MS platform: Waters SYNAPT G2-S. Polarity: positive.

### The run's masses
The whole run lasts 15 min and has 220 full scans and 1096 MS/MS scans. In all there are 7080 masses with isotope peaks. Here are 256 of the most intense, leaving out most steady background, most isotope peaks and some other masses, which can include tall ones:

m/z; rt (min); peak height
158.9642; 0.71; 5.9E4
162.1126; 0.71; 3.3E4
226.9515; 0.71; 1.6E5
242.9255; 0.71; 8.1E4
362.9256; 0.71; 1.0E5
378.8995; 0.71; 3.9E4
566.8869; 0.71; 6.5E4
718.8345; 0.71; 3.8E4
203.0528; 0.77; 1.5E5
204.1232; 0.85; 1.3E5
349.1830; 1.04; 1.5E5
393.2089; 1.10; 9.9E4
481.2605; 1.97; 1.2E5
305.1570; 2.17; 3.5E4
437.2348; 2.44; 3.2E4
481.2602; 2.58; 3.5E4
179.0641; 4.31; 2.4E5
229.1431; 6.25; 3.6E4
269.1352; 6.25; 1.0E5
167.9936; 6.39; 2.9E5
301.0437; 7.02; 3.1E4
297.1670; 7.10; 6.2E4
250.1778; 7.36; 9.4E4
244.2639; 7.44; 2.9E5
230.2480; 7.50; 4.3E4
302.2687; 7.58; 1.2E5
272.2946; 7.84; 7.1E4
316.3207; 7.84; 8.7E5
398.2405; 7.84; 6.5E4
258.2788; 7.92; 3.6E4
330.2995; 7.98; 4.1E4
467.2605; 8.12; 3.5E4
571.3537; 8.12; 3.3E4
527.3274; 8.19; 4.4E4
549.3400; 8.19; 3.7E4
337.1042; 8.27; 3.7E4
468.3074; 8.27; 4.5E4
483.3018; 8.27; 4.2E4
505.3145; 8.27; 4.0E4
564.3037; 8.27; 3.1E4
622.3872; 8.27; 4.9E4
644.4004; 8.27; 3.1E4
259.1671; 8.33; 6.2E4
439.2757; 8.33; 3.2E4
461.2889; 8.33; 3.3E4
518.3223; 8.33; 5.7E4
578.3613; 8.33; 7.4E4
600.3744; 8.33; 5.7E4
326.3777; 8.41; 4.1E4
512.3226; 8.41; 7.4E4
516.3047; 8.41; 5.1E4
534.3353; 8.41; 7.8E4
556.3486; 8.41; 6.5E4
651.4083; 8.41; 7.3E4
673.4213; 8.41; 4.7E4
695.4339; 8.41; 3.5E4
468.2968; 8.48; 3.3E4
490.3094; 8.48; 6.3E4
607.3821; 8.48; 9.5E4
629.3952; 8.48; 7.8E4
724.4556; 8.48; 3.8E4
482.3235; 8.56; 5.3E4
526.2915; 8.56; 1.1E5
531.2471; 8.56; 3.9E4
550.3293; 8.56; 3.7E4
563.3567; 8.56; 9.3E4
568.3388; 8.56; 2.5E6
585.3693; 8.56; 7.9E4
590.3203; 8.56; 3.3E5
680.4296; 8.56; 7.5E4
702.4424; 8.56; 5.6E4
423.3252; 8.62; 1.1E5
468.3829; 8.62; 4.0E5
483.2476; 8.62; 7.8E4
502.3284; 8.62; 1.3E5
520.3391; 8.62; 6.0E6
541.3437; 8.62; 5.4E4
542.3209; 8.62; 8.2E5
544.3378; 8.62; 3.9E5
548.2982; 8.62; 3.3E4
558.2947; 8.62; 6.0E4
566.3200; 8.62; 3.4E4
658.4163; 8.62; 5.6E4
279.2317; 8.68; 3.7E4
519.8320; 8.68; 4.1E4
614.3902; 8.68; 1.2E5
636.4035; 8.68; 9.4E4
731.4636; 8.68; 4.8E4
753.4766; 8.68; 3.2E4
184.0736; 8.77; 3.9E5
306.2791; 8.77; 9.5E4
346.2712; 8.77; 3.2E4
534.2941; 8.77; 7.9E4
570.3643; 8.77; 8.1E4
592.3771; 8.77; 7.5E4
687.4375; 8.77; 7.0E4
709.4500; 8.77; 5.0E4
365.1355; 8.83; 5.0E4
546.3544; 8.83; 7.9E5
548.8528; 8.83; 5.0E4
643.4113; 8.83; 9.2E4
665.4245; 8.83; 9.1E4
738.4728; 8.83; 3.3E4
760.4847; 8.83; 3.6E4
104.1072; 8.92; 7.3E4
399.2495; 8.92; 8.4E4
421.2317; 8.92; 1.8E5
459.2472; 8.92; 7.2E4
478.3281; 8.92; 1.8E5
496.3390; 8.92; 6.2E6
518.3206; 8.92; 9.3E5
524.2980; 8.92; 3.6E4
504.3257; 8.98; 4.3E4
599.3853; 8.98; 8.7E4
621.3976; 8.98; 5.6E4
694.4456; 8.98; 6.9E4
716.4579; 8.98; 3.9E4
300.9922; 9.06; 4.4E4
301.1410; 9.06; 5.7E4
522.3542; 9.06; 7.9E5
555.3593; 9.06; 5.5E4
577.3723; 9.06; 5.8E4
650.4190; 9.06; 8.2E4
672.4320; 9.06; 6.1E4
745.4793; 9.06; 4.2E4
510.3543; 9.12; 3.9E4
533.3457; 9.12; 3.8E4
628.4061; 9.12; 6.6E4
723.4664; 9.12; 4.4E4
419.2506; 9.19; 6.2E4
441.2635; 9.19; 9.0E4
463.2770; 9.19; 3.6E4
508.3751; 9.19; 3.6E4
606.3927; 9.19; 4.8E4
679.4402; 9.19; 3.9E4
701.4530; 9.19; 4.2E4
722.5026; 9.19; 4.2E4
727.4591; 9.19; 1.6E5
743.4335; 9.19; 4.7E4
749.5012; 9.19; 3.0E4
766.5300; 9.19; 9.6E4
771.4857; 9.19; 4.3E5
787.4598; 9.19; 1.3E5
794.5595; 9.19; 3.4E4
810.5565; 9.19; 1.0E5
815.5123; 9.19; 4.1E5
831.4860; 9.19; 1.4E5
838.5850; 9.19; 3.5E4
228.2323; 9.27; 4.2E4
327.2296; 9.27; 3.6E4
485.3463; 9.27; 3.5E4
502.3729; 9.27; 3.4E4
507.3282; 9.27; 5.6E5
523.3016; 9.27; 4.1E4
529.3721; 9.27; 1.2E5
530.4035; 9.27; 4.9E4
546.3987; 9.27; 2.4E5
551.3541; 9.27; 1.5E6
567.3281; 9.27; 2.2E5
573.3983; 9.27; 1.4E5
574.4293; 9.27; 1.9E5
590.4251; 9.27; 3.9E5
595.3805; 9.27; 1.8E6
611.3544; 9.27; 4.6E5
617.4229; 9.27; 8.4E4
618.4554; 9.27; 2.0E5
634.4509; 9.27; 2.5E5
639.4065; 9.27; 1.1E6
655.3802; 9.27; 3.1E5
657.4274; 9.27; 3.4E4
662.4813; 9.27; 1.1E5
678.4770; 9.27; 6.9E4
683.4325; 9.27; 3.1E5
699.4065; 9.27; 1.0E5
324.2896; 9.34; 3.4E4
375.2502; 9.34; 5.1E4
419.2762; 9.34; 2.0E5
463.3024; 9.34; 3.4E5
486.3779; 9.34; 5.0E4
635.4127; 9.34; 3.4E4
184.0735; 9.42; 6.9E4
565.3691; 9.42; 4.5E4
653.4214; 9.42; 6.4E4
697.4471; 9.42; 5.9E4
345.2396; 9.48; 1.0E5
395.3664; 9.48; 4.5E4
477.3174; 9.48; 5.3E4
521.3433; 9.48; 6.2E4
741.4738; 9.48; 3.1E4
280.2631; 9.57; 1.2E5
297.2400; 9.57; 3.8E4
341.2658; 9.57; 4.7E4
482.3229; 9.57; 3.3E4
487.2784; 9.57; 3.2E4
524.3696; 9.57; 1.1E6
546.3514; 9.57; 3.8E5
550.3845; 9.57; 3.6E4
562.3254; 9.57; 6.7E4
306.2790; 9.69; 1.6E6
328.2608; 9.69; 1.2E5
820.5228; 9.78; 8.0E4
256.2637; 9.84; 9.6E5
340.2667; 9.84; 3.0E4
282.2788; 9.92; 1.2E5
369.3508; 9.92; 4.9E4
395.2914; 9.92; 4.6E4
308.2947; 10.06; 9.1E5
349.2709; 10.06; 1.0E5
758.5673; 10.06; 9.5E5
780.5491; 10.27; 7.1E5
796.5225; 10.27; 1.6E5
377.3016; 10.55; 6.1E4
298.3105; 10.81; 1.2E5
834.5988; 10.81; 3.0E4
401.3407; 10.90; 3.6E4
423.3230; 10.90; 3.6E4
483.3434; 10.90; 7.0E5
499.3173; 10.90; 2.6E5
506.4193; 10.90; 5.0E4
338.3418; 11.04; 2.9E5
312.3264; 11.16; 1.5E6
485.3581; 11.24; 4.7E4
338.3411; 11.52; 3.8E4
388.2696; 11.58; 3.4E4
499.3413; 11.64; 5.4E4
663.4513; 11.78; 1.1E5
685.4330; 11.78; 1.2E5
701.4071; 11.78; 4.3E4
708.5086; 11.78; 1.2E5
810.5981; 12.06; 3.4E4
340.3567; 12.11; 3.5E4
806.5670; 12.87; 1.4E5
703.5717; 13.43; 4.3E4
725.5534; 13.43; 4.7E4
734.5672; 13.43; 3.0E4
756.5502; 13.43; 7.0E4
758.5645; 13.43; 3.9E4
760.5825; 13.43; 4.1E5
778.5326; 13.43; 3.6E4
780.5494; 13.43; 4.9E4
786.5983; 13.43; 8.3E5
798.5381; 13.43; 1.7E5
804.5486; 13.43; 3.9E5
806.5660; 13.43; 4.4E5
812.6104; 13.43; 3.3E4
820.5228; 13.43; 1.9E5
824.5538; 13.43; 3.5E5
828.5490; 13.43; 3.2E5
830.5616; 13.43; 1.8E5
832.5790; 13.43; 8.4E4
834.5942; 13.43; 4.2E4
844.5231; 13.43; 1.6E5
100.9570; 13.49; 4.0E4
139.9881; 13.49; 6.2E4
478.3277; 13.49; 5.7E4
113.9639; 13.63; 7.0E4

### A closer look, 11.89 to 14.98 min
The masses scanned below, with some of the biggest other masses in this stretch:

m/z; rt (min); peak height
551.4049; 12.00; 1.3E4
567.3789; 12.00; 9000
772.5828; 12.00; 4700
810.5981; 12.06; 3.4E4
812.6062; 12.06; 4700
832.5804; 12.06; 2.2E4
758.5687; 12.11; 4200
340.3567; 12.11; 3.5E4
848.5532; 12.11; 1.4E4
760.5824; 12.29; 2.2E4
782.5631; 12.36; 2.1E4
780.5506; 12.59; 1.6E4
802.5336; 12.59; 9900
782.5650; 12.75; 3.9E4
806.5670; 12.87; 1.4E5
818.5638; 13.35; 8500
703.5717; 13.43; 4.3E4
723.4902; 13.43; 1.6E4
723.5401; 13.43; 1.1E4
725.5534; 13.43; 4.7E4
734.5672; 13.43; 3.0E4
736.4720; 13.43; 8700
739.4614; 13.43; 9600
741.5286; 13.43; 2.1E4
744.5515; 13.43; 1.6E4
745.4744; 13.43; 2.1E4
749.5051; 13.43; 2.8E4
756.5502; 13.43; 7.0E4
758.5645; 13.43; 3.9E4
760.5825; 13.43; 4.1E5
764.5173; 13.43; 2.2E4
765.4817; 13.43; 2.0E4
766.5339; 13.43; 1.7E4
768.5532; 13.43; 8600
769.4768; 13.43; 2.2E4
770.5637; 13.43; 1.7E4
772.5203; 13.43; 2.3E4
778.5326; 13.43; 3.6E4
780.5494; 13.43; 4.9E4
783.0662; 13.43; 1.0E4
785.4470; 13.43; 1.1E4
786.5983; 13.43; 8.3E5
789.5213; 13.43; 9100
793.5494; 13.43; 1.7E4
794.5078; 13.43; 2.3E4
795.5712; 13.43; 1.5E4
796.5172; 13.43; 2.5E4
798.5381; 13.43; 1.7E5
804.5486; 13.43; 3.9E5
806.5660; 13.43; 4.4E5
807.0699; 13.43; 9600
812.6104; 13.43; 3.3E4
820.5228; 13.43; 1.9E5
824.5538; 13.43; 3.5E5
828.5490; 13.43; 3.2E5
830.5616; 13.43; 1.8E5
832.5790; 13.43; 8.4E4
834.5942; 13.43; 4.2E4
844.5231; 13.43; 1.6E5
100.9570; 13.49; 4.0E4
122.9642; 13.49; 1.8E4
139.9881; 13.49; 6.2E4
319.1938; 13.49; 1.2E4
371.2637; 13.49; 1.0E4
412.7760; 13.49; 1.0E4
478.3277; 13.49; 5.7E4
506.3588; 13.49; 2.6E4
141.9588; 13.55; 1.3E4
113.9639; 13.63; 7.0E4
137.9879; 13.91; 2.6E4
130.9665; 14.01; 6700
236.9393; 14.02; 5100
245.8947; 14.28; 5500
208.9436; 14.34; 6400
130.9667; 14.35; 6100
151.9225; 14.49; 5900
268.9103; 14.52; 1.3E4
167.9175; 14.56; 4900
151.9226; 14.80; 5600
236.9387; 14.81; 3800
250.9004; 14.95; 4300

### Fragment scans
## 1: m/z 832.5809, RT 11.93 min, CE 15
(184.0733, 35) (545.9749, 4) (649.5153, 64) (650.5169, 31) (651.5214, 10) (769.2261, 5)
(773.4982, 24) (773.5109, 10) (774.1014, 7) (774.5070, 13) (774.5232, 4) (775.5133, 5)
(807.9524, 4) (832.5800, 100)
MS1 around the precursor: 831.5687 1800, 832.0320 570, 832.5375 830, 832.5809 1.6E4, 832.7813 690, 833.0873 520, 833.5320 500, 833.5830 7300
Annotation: Tentative composition C46H84NNaO8P+. (p = 0.64). Likely class: Glycerophospholipids.
Peaks:
773.5109 C43H75NaO8P+ (loss of C3H9N)
774.5070 C42H74NNaO8P+ (loss of C4H10)
832.5800 precursor

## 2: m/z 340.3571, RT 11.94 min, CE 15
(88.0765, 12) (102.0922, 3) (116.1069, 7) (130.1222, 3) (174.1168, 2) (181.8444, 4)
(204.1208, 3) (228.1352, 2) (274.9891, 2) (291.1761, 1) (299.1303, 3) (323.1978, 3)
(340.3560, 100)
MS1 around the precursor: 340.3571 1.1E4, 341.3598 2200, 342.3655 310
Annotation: Tentative composition C22H46NO+. (p = 0.65).
Possible structures (probability):
13% Docosanamide, CCCCCCCCCCCCCCCCCCCCCC(N)=O as [M+H]+
5% N-octadecylbutanamide, CCCCCCCCCCCCCCCCCCNC(=O)CCC as [M+H]+
3% 4-ethyl-4-hexadecylmorpholin-4-ium, CCCCCCCCCCCCCCCC[N+]1(CC)CCOCC1 as [M]+
79% not listed
Peaks:
88.0765 C4H10NO+
102.0922 C5H12NO+
116.1069 C6H14NO+
130.1222 C7H16NO+
340.3560 precursor

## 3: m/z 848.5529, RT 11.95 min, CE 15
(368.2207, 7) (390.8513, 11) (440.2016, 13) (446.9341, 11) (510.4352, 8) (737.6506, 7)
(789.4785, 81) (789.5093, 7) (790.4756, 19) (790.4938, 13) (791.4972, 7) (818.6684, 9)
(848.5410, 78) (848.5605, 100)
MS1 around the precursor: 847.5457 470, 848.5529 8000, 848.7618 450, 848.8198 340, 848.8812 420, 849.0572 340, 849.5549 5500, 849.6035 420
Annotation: Comes out with scan 1, and together they fit one molecule, C46H84NO8P, as [M+Na]+ there and [M+K]+ here. That would make the ion C46H84KNO8P+.

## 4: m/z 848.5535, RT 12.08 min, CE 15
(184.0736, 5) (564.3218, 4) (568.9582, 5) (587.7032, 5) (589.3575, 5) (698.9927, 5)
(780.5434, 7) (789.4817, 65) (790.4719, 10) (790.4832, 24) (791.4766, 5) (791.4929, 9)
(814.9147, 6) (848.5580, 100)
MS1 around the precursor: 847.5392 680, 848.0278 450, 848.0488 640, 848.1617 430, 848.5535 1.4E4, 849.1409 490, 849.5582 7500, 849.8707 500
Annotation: Elutes with scan 1, and the two masses fit one molecule, C46H84NO8P, as [M+Na]+ there and [M+K]+ here. Likely the lipid PC 38:4 (C46H84NO8P, [M+K]+). This ion alone may not settle the call. (p = 0.73).
Peaks:
564.3218 C29H52KNO5P+
789.4817 C43H75KO8P+ (loss of C3H9N)
791.4929 C42H75KNO8P+•
848.5580 precursor

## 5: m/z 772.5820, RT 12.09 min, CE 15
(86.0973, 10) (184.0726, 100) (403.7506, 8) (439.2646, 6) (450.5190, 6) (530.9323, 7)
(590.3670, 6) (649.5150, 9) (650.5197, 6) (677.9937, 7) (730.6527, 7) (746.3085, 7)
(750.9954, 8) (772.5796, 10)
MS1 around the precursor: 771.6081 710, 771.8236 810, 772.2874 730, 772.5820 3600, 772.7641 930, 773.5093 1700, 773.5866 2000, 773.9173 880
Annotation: Tentative composition C43H83NO8P+. The spectrum may be mixed.
Peaks:
86.0973 C5H12N+
184.0726 C5H15NO4P+
649.5150 C36H74O7P+
650.5197 C42H68NO4+
772.5796 precursor

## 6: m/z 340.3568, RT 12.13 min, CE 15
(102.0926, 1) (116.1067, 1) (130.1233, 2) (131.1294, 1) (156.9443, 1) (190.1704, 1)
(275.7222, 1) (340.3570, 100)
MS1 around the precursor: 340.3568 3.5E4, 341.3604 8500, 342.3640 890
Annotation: C22H46NO+; most likely C22H45NO as [M+H]+. No structure assigned. (p = 0.96). Likely class: Fatty Acyls.
Possible structures for C22H45NO [M+H]+ (probability):
46% N,N-dimethylicosanamide, CCCCCCCCCCCCCCCCCCCC(=O)N(C)C
54% not listed
Peaks:
102.0926 C5H12NO+
116.1067 C6H14NO+
130.1233 C7H16NO+
340.3570 precursor

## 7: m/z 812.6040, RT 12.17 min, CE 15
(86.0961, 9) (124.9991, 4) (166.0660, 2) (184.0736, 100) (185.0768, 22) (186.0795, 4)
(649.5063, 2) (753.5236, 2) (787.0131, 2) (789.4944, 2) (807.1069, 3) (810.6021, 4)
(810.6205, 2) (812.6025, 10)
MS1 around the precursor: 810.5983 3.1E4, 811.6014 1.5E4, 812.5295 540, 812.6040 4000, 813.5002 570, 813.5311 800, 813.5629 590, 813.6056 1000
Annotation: Likely the lipid PC 38:4 (C46H84NO8P, [M+H]+). What was isolated is the M+2 isotope of that ion. (p = 0.83) The spectrum may be mixed.

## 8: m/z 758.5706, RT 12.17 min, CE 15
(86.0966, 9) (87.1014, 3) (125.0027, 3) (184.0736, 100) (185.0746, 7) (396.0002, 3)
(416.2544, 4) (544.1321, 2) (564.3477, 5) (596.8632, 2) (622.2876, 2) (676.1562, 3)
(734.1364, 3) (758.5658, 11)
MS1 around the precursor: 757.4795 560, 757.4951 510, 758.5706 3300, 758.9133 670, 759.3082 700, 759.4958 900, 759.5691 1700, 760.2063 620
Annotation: C42H81NO8P+; most likely C42H80NO8P as [M+H]+. No structure assigned. (p = 0.89) Likely class: Glycerophospholipids. The spectrum may be mixed.
Peaks:
86.0966 C5H12N+
184.0736 C5H15NO4P+
758.5658 precursor

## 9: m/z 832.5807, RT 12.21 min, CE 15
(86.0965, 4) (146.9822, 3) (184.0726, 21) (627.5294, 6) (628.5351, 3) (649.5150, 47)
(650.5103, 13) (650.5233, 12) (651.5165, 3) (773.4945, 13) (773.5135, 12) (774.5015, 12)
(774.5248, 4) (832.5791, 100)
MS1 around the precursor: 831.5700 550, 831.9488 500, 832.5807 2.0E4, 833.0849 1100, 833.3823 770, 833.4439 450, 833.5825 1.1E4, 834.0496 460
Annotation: Appears at about the same time as scan 4, and together they fit one molecule, C46H84NO8P, as [M+K]+ there and [M+Na]+ here. Tentatively the lipid PC 38:4 (C46H84NO8P, [M+Na]+). (p = 0.61).
Peaks:
86.0965 C5H12N+
146.9822 C2H5NaO4P+
650.5233 C37H74NNaO4P+
773.5135 C43H75NaO8P+ (loss of C3H9N)
774.5015 C42H74NNaO8P+ (loss of C4H10)
832.5791 precursor

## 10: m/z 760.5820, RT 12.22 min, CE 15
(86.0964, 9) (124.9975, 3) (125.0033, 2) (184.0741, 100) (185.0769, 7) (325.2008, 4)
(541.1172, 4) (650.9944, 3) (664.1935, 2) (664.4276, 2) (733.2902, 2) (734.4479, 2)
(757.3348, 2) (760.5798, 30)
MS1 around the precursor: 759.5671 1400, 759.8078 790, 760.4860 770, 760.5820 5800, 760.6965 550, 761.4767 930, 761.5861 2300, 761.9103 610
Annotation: C42H83NO8P+; most likely C42H82NO8P as [M+H]+. No structure assigned. (p = 0.87) Likely class: Glycerophospholipids. A better scan would help confirm this. The spectrum may be mixed.
Peaks:
86.0964 C5H12N+
184.0741 C5H15NO4P+
325.2008 C18H29O5+
760.5798 precursor

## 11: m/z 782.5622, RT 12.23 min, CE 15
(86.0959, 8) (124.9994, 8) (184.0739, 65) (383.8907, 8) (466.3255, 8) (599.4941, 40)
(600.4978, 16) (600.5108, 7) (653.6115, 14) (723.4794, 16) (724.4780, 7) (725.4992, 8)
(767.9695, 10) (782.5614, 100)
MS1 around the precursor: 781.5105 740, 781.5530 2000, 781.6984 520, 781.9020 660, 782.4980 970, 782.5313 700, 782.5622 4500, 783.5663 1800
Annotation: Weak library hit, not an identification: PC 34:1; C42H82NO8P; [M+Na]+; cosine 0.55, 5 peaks. The spectrum may be mixed.

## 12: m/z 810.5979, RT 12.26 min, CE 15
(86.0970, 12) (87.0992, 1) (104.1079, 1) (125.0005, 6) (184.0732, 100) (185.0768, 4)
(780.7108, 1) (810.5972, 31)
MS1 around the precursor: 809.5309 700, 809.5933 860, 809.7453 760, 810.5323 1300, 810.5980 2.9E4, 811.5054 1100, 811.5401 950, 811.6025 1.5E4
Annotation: Comes out with scan 4, and together they fit one molecule, C46H84NO8P, as [M+K]+ there and [M+H]+ here. PC 38:4, C46H84NO8P, [M+H]+; phosphatidylcholine by its class-specific fragments. Only the total of carbons and double bonds is known.
Peaks:
86.0970 C5H12N+
125.0005 C2H6O4P+
184.0732 C5H15NO4P+
810.5972 precursor

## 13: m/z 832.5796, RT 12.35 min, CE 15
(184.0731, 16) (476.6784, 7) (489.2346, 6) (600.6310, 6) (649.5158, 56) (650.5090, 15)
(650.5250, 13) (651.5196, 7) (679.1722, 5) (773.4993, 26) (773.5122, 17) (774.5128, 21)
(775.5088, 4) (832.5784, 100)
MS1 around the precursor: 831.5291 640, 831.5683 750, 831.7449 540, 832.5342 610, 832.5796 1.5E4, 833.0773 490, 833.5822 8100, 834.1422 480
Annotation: This mass peaks at the same time as that of scan 4, and the two masses fit one molecule, C46H84NO8P, as [M+K]+ there and [M+Na]+ here. Tentatively the lipid PC 38:4 (C46H84NO8P, [M+Na]+). (p = 0.64).
Peaks:
773.5122 C43H75NaO8P+ (loss of C3H9N)
774.5128 C43H76NaO8P+•
832.5784 precursor

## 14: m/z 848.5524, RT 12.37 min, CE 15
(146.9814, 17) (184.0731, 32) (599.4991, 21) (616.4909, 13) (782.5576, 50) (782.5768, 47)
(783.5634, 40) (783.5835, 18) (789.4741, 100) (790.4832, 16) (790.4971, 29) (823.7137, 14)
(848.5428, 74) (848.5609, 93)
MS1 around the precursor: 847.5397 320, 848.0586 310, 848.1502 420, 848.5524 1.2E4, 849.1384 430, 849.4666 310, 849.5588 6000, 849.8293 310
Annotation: This mass peaks at the same time as that of scan 1, and the two masses fit one molecule, C46H84NO8P, as [M+Na]+ there and [M+K]+ here. The ion is then C46H84KNO8P+.

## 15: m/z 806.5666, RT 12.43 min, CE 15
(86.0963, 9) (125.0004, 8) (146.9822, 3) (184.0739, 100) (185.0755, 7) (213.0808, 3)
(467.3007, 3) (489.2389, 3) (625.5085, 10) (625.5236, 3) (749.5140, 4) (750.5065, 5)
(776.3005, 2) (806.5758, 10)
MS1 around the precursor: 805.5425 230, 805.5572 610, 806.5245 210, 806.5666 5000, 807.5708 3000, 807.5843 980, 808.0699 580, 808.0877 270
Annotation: C46H81NO8P+; most likely C46H80NO8P as [M+H]+. No structure assigned. (p = 0.83).
Peaks:
86.0963 C5H12N+
125.0004 C2H6O4P+
184.0739 C5H15NO4P+
750.5065 C42H73NO8P+ (loss of C4H8)
806.5758 precursor

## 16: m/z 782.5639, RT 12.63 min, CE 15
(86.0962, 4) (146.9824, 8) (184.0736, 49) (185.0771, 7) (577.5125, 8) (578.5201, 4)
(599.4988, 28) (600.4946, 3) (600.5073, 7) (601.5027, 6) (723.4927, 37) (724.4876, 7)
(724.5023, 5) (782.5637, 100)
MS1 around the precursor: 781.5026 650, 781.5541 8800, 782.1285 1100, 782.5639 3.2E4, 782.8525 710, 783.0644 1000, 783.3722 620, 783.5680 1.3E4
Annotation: [M+Na]+ of C42H82NO8P. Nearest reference: PC 34:1; the fit is partial.
Peaks:
86.0962 C5H12N+
146.9824 C2H5NaO4P+
723.4927 C39H73NaO8P+ (loss of C3H9N)
782.5637 precursor

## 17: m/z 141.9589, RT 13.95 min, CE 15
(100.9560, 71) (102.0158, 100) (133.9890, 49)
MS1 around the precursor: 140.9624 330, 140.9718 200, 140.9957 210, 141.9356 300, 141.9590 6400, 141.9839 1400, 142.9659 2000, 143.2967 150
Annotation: Likely inorganic or metal-containing ion. A better scan would help confirm this. (p = 0.75)

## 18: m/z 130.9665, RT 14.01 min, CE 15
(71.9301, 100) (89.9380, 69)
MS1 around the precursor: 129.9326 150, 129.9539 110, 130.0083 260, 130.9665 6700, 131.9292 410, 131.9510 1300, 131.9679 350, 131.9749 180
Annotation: Likely inorganic or metal-containing ion. A better scan would help confirm this. (p = 0.78)

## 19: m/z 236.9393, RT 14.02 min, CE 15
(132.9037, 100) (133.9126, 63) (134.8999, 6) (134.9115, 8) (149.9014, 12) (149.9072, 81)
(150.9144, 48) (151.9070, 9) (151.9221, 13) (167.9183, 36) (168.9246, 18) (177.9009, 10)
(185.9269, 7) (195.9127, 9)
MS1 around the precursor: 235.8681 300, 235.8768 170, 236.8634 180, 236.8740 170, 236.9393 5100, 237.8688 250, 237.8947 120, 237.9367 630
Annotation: Likely inorganic or metal-containing ion. (p = 0.80)

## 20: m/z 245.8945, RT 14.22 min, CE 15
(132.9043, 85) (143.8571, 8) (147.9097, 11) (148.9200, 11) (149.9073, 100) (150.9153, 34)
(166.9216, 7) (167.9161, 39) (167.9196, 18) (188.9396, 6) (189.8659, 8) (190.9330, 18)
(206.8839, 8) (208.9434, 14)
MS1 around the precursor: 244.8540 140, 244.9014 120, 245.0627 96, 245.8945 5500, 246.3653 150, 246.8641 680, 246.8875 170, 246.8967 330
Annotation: Likely inorganic or metal-containing ion. (p = 0.80)

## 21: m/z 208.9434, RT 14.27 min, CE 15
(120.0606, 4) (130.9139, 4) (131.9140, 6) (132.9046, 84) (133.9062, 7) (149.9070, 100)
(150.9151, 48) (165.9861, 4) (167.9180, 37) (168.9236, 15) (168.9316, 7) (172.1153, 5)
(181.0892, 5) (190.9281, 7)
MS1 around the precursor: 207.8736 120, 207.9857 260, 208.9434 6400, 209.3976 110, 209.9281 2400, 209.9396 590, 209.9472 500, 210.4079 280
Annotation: Likely inorganic or metal-containing ion. (p = 0.80)

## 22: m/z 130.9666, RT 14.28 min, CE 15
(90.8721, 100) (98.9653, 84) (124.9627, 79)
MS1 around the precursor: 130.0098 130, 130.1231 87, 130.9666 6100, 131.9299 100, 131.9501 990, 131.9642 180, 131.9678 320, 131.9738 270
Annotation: Likely inorganic or metal-containing ion. A better scan would help confirm this. (p = 0.78)

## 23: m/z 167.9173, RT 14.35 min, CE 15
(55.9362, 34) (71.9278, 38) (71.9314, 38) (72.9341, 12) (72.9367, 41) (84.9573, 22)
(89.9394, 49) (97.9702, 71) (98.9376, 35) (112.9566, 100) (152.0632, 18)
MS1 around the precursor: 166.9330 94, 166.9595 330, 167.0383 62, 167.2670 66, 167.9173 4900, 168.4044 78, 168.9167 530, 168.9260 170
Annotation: Likely inorganic or metal-containing ion. A better scan would help confirm this. (p = 0.78)

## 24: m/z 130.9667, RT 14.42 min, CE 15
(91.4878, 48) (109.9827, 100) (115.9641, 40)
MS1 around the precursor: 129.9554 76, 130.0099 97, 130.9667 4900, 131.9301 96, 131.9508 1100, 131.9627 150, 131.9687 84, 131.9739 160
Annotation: Likely inorganic or metal-containing ion. A better scan would help confirm this. (p = 0.74)

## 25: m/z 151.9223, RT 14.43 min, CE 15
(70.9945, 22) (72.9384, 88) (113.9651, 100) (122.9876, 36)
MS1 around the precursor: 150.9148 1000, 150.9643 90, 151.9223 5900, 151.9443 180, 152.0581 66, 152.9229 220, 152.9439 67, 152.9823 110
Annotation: Likely inorganic or metal-containing ion. A better scan would help confirm this. (p = 0.78)

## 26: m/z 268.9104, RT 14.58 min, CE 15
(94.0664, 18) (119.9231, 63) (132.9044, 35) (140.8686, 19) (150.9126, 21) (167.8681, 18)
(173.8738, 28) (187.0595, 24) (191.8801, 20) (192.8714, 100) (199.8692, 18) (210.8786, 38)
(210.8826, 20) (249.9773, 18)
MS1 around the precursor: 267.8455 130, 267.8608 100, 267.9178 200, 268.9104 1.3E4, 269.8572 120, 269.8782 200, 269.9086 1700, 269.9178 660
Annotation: No annotation.

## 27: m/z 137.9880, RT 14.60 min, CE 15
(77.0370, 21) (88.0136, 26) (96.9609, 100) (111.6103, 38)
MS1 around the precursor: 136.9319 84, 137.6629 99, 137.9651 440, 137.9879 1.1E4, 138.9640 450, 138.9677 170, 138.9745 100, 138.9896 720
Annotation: Likely inorganic or metal-containing ion. A better scan would help confirm this. (p = 0.78)

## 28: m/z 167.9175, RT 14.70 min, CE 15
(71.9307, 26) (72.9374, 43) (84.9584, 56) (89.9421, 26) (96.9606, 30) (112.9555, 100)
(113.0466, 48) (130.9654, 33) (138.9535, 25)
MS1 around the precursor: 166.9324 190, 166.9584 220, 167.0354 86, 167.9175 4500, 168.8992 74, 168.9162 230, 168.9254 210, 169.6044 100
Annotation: Likely inorganic or metal-containing ion. A better scan would help confirm this. (p = 0.78)

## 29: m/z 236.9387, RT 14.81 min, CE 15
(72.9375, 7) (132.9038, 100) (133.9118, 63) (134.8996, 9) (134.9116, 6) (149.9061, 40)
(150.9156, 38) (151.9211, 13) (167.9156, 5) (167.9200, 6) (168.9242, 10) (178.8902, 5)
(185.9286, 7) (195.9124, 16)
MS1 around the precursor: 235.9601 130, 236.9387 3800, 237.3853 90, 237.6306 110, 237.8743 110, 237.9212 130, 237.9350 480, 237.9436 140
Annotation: Likely inorganic or metal-containing ion. (p = 0.80)

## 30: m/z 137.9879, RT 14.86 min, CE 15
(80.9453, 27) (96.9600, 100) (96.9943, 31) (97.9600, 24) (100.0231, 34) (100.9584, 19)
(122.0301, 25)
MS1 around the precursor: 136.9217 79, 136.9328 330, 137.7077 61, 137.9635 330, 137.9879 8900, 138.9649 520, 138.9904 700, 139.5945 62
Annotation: Likely inorganic or metal-containing ion. A better scan would help confirm this. (p = 0.77)

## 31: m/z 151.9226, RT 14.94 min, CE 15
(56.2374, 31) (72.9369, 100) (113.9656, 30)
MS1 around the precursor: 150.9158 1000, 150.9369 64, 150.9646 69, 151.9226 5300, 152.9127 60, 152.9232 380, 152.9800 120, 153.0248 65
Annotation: Likely inorganic or metal-containing ion. A better scan would help confirm this. (p = 0.78)

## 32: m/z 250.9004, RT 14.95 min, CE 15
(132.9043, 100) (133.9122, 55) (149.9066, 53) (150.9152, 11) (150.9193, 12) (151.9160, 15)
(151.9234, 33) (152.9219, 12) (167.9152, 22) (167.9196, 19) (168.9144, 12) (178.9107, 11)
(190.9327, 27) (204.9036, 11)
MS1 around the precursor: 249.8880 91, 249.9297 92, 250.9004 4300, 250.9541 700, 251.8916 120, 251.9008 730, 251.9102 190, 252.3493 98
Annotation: Likely inorganic or metal-containing ion. A better scan would help confirm this. (p = 0.78)

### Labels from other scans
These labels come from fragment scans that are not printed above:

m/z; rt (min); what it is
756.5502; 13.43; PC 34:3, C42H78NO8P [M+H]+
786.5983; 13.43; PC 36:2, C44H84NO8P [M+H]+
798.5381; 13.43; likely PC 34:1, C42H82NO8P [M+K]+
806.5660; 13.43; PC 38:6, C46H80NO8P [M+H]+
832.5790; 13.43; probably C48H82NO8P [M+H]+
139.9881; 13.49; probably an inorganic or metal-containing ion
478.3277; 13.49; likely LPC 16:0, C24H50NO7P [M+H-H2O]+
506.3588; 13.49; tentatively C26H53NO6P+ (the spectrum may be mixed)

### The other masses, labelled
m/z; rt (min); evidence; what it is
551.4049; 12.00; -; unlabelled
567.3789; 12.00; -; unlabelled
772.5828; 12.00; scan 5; tentatively C43H83NO8P+ (the spectrum may be mixed)
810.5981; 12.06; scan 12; PC 38:4, C46H84NO8P [M+H]+
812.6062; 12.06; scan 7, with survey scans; probably an isotope peak of 810.5981
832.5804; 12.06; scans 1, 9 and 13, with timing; probably [M+Na]+ of the molecule that gives 810.5981 (PC 38:4)
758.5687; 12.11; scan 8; probably C42H80NO8P [M+H]+ (the spectrum may be mixed)
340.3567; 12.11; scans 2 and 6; probably C22H45NO [M+H]+
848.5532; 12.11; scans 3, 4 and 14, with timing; probably [M+K]+ of the molecule that gives 810.5981 (PC 38:4)
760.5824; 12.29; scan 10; probably C42H82NO8P [M+H]+ (the spectrum may be mixed)
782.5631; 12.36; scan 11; unlabelled
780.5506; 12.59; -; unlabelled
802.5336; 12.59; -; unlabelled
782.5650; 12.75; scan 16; tentatively PC 34:1 or an isomer, C42H82NO8P [M+Na]+
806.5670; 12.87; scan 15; probably C46H80NO8P [M+H]+
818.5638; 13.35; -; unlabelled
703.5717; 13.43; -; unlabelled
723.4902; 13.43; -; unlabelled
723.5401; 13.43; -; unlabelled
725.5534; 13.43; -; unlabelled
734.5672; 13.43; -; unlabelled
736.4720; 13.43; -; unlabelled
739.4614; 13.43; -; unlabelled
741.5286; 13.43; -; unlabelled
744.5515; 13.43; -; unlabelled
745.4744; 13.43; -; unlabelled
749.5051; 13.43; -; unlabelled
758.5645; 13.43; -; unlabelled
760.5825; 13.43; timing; probably [M+H]+ of the molecule that gives 798.5381 (likely PC 34:1)
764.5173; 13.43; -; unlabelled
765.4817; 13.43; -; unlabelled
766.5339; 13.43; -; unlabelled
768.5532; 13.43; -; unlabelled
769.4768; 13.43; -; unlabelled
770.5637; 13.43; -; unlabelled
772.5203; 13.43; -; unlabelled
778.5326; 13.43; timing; probably [M+Na]+ of the molecule that gives 756.5502 (PC 34:3)
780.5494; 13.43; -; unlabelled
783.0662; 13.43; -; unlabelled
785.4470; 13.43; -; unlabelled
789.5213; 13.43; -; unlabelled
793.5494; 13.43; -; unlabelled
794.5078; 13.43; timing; probably [M+K]+ of the molecule that gives 756.5502 (PC 34:3)
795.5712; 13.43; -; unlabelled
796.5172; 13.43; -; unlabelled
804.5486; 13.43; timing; probably [M+2Na-H]+ of the molecule that gives 798.5381 (likely PC 34:1)
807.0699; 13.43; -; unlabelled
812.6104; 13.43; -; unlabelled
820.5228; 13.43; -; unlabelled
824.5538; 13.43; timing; probably [M+K]+ of the molecule that gives 786.5983 (PC 36:2)
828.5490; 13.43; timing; probably [M+Na]+ of the molecule that gives 806.5660 (PC 38:6)
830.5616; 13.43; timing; probably [M+2Na-H]+ of the molecule that gives 786.5983 (PC 36:2)
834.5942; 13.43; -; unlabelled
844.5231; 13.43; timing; probably [M+K]+ of the molecule that gives 806.5660 (PC 38:6)
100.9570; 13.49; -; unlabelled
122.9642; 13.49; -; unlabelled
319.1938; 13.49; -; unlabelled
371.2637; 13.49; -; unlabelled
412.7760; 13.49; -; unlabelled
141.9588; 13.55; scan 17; probably an inorganic or metal-containing ion
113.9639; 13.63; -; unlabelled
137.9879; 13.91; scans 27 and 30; probably an inorganic or metal-containing ion
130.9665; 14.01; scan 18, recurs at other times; probably an inorganic or metal-containing ion (perhaps background, or a peak's tail)
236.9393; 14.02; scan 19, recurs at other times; probably an inorganic or metal-containing ion (perhaps background, or a peak's tail)
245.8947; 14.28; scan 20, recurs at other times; probably an inorganic or metal-containing ion (perhaps background, or a peak's tail)
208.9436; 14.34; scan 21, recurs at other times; probably an inorganic or metal-containing ion (perhaps background, or a peak's tail)
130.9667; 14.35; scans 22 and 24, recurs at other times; probably an inorganic or metal-containing ion (perhaps background, or a peak's tail)
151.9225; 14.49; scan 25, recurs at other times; probably an inorganic or metal-containing ion (perhaps background, or a peak's tail)
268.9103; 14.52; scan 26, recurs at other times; unlabelled (perhaps background, or a peak's tail)
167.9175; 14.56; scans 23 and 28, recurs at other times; probably an inorganic or metal-containing ion (perhaps background, or a peak's tail)
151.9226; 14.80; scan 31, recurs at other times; probably an inorganic or metal-containing ion (perhaps background, or a peak's tail)
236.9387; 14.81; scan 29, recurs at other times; probably an inorganic or metal-containing ion (perhaps background, or a peak's tail)
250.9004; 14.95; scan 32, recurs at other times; probably an inorganic or metal-containing ion (perhaps background, or a peak's tail)

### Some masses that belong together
- At 12.06 min, 3 masses probably come from one molecule, PC 38:4 (C46H84NO8P): 810.5981 [M+H]+, 832.5804 [M+Na]+ and 848.5532 [M+K]+.
- At 13.43 min, 3 masses probably come from one molecule, PC 36:2 (C44H84NO8P): 786.5983 [M+H]+, 824.5538 [M+K]+ and 830.5616 [M+2Na-H]+.
- At 13.43 min, 3 masses probably come from one molecule, PC 38:6 (C46H80NO8P): 806.5660 [M+H]+, 828.5490 [M+Na]+ and 844.5231 [M+K]+.
- At 13.43 min, 3 masses probably come from one molecule, likely PC 34:1 (C42H82NO8P): 798.5381 [M+K]+, 760.5825 [M+H]+ and 804.5486 [M+2Na-H]+.
- At 13.43 min, 3 masses probably come from one molecule, PC 34:3 (C42H78NO8P): 756.5502 [M+H]+, 778.5326 [M+Na]+ and 794.5078 [M+K]+.